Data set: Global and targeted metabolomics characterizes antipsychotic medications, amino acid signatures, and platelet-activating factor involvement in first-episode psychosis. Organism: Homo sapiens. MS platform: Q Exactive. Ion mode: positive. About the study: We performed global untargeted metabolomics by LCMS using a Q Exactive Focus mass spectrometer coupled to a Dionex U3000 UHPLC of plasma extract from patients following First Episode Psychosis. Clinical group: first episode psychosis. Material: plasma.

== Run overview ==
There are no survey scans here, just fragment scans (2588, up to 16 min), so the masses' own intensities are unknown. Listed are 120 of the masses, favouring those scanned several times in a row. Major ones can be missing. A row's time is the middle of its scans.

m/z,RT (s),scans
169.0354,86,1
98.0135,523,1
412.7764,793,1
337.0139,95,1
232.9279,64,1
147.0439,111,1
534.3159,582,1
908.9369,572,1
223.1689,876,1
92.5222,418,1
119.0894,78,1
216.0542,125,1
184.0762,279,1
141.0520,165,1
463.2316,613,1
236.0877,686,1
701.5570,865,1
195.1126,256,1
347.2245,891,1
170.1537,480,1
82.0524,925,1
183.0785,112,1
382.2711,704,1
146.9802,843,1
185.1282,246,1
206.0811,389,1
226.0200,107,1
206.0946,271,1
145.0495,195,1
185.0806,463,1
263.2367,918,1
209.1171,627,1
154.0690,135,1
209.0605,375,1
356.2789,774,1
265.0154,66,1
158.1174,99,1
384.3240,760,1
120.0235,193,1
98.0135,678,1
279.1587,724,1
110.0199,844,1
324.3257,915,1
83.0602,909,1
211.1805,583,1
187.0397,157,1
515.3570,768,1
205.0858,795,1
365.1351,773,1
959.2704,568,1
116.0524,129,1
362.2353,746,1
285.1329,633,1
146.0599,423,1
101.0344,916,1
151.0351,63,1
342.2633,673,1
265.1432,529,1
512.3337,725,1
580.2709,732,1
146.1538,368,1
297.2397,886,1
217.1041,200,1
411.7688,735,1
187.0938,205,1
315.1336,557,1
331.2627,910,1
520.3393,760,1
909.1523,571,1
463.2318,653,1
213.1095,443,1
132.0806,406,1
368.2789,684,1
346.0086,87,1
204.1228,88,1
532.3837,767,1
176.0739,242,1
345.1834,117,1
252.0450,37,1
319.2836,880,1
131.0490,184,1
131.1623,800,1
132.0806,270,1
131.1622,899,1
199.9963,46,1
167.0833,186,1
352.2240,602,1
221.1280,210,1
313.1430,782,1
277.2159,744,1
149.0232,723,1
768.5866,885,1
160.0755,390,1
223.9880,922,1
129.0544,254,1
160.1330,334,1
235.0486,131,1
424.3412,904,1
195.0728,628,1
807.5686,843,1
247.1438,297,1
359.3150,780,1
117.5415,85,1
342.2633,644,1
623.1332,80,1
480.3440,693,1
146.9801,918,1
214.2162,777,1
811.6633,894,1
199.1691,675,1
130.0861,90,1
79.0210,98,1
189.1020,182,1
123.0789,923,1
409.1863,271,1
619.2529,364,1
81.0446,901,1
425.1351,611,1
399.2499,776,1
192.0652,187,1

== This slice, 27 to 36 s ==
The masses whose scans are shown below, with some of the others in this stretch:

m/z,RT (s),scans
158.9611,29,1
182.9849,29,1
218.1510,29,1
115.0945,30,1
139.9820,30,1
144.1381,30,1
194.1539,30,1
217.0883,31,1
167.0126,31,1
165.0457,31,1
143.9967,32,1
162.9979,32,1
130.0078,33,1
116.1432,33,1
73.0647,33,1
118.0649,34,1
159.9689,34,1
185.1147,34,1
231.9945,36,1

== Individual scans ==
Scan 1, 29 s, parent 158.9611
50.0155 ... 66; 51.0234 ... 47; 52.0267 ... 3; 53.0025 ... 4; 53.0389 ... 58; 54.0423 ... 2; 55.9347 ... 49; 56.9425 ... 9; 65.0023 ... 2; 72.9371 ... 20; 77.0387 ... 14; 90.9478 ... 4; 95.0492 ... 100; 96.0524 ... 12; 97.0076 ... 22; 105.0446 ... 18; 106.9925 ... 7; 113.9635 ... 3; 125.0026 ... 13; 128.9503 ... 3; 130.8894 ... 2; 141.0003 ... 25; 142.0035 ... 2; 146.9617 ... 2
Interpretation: Probably not a sample metabolite as such: iron adduct ion, FeC3H5NO3+. A better scan would help confirm this. Confidence 0.95.

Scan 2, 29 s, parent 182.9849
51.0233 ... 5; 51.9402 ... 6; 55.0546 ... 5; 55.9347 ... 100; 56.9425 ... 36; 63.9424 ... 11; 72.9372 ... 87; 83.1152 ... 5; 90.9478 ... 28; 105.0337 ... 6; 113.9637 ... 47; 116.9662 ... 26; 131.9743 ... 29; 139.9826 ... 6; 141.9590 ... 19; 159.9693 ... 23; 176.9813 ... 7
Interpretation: Likely inorganic or metal-containing ion. Confidence 0.80.

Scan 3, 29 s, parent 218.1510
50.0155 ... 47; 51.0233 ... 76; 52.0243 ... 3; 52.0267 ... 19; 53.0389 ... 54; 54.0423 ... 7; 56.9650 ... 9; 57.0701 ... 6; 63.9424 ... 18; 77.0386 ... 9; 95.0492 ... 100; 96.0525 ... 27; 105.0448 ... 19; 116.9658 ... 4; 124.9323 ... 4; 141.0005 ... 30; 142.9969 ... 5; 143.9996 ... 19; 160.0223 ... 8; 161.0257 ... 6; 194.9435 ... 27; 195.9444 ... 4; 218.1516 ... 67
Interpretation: C12H21NNaO+; most likely C12H21NO as [M+Na]+. No structure assigned. This ion alone may not settle the call. Confidence 0.70.
Assigned peaks: 50.0155 = C4H2+•; 51.0233 = C4H3+; 53.0389 = C4H5+; 57.0701 = C4H9+; 77.0386 = C6H5+; 95.0492 = C6H7O+; 218.1516 = precursor

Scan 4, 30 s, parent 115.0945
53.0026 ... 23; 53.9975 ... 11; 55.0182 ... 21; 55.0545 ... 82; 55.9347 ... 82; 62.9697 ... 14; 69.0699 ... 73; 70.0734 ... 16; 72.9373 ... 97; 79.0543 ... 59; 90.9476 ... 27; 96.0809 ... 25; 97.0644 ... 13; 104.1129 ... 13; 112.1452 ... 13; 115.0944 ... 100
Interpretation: Ion formula C6H12NO+; adduct and structure open. What was isolated is the M+1 isotope of that ion. Confidence 0.98.

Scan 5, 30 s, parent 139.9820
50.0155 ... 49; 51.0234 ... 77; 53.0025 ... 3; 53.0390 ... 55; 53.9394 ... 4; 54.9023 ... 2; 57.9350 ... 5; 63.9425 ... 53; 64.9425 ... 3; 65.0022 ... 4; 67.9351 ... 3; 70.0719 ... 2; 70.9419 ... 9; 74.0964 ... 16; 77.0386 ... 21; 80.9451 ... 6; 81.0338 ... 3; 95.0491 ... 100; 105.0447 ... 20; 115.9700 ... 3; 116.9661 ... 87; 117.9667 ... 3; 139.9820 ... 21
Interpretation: No confident formula. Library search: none.

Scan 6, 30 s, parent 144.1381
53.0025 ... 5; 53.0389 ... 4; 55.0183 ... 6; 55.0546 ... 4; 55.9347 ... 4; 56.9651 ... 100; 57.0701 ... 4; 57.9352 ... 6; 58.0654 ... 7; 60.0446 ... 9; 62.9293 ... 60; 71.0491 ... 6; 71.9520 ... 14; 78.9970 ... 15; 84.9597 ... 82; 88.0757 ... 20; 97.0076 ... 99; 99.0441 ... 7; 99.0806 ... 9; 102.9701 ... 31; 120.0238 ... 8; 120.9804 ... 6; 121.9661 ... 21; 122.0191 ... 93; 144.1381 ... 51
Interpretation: Ion formula C8H18NO+; adduct and structure open. A better scan would help confirm this. Some main peaks are unassigned, so the spectrum may be mixed.

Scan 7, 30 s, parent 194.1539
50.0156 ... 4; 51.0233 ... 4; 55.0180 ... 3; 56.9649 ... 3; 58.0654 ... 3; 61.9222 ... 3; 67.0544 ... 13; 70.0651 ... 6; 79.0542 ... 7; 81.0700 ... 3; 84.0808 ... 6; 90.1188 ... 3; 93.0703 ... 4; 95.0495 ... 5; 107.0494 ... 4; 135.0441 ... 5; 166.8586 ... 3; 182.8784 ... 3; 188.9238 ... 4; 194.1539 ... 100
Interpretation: Best ion formula, uncertain: C12H20NO+. Confidence 0.86.
Structure candidates for C12H19NO [M+H]+, most likely first: 1-(1-azaspiro[5.5]undec-10-en-1-yl)ethanone, CC(=O)N1CCCCC12C=CCCC2, p=7%; 3-methyl-7-pyrrolidin-1-ylhept-5-yn-2-one, CC(=O)C(C)CC#CCN1CCCC1, p=4%; not listed, p=89%
Assigned peaks: 50.0156 = C4H2+•; 51.0233 = C4H3+; 55.0180 = C3H3O+; 58.0654 = C3H8N+; 67.0544 = C5H7+; 70.0651 = C4H8N+; 79.0542 = C6H7+; 81.0700 = C6H9+; 84.0808 = C5H10N+; 93.0703 = C7H9+; 95.0495 = C6H7O+; 107.0494 = C7H7O+; 194.1539 = precursor

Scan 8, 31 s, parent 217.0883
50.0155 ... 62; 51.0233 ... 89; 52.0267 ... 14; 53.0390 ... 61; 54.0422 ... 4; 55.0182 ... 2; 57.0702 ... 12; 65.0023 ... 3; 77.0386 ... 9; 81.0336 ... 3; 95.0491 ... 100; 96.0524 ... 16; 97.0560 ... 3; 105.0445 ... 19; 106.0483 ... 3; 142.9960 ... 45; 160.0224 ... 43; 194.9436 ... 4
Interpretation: Fragments with one fitting formula: 95.0491 C6H7O+, 57.0702 C4H9+, 53.0390 C4H5+, 51.0233 C4H3+. Candidate ion formulas, none certain: C10H17O3S+, score 0.21. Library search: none.

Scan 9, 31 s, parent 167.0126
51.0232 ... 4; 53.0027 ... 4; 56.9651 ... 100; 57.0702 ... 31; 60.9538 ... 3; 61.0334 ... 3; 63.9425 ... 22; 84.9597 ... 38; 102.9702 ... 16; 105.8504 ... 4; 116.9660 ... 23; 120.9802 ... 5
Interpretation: Likely inorganic or metal-containing ion. Confidence 0.80.

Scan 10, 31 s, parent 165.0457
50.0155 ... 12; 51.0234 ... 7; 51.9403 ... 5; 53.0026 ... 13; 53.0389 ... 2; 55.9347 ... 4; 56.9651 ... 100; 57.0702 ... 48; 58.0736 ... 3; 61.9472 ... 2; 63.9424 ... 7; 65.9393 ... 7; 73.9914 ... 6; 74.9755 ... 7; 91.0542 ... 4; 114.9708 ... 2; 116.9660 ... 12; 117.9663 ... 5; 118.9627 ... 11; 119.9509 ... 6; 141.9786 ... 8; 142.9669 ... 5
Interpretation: Fragments with one fitting formula: 51.0234 C4H3+. No confident formula. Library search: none.

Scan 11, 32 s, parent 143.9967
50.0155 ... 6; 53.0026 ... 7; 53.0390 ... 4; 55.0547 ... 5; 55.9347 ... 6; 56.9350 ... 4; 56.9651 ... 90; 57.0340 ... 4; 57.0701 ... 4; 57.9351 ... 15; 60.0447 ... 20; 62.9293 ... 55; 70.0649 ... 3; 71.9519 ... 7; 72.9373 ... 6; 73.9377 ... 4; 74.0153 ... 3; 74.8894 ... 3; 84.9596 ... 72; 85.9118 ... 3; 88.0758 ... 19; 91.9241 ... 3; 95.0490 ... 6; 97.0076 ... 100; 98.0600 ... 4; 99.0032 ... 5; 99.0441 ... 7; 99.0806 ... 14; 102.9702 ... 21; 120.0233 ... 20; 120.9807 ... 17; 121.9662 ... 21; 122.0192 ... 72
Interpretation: Likely inorganic or metal-containing ion. A better scan would help confirm this. Confidence 0.78.

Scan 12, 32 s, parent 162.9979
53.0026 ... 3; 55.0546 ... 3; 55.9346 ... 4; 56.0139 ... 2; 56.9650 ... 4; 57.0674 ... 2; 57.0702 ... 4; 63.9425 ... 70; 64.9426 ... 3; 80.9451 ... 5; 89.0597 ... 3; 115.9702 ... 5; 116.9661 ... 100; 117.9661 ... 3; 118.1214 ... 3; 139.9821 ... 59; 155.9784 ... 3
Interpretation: Likely inorganic or metal-containing ion. Confidence 0.80.

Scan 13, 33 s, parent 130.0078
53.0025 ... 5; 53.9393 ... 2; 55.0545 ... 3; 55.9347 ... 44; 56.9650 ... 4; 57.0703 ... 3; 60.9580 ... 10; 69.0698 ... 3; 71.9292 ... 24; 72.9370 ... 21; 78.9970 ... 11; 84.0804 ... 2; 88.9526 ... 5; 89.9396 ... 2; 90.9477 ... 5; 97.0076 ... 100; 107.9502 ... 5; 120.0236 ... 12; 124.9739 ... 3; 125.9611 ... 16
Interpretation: Likely inorganic or metal-containing ion. Confidence 0.80.

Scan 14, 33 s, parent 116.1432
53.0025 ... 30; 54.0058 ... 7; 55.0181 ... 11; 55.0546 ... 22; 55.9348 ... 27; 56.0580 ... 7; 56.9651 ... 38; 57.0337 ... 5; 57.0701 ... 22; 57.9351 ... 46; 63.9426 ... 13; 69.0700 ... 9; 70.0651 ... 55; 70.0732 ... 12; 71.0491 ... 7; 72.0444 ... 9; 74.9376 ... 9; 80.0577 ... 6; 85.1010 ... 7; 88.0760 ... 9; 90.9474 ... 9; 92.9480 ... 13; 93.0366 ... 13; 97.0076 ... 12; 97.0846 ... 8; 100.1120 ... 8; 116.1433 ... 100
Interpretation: Mass differences fit CH5N to 85.1010, C3H9N to 57.0701. Fragments with one fitting formula: 100.1120 C6H14N+, 85.1010 C6H13+, 57.0701 C4H9+. No confident formula. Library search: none.

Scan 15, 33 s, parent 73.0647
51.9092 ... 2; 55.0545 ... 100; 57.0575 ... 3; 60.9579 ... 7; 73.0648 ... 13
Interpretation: C4H9O+; most likely C4H8O as [M+H]+. No structure assigned. Confidence 0.95.
Structure candidates for C4H8O [M+H]+, most likely first: Tetrahydrofuran, C1CCOC1, p=34%; Butanone, CCC(C)=O, p=8%; 2-methylpropanal, CC(C)C=O, p=6%; Cyclobutanol, OC1CCC1, p=3%; not listed, p=49%
Assigned peaks: 55.0545 = C4H7+; 73.0648 = precursor

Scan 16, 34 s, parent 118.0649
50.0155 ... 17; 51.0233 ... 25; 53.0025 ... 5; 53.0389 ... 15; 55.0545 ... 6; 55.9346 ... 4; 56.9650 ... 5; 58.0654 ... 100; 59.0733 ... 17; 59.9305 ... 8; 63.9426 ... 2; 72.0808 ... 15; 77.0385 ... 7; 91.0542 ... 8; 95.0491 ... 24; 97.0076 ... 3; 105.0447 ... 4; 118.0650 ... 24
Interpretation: Ion formula C8H8N+; adduct and structure open.

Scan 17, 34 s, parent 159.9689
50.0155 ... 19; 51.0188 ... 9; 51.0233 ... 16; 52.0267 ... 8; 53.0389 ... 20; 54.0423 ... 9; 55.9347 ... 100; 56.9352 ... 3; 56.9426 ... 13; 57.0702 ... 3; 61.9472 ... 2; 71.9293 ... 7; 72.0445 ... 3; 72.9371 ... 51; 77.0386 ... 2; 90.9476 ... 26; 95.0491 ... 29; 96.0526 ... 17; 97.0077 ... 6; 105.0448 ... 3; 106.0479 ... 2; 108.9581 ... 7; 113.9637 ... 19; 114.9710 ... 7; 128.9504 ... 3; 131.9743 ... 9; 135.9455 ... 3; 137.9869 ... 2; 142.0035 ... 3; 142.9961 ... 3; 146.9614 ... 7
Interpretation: Probably not a sample metabolite as such: iron adduct ion, FeC3H6NO3+. Confidence 0.97.

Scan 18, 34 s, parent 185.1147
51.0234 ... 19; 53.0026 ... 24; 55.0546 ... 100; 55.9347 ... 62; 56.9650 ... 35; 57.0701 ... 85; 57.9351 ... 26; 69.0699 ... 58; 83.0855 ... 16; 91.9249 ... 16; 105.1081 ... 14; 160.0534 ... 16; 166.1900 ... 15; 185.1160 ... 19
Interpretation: Fragments with one fitting formula: 57.0701 C4H9+. No confident formula. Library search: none.

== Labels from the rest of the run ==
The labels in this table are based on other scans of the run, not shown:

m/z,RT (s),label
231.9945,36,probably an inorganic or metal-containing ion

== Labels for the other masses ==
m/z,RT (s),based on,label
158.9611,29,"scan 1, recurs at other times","probably an iron adduct ion (perhaps background, or a peak's tail)"
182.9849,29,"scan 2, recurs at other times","probably an inorganic or metal-containing ion (perhaps background, or a peak's tail)"
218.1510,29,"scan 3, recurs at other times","probably C12H21NO [M+Na]+ (perhaps background, or a peak's tail)"
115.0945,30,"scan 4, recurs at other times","perhaps an isotope peak of C6H12NO+ (perhaps background, or a peak's tail)"
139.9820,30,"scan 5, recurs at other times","unassigned (perhaps background, or a peak's tail)"
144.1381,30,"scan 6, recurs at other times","probably C8H18NO+ (the spectrum may be mixed) (perhaps background, or a peak's tail)"
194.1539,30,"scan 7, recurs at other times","tentatively C12H20NO+ (perhaps background, or a peak's tail)"
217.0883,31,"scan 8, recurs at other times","unassigned (perhaps background, or a peak's tail)"
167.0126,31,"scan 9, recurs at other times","probably an inorganic or metal-containing ion (perhaps background, or a peak's tail)"
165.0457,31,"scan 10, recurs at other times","unassigned (perhaps background, or a peak's tail)"
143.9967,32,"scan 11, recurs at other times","probably an inorganic or metal-containing ion (perhaps background, or a peak's tail)"
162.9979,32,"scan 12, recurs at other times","probably an inorganic or metal-containing ion (perhaps background, or a peak's tail)"
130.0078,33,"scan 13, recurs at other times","probably an inorganic or metal-containing ion (perhaps background, or a peak's tail)"
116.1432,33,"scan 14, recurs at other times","unassigned (perhaps background, or a peak's tail)"
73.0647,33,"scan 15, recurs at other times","probably C4H8O [M+H]+ (perhaps background, or a peak's tail)"
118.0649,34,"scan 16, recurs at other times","probably C8H8N+ (perhaps background, or a peak's tail)"
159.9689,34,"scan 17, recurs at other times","probably an iron adduct ion (perhaps background, or a peak's tail)"
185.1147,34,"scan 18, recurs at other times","unassigned (perhaps background, or a peak's tail)"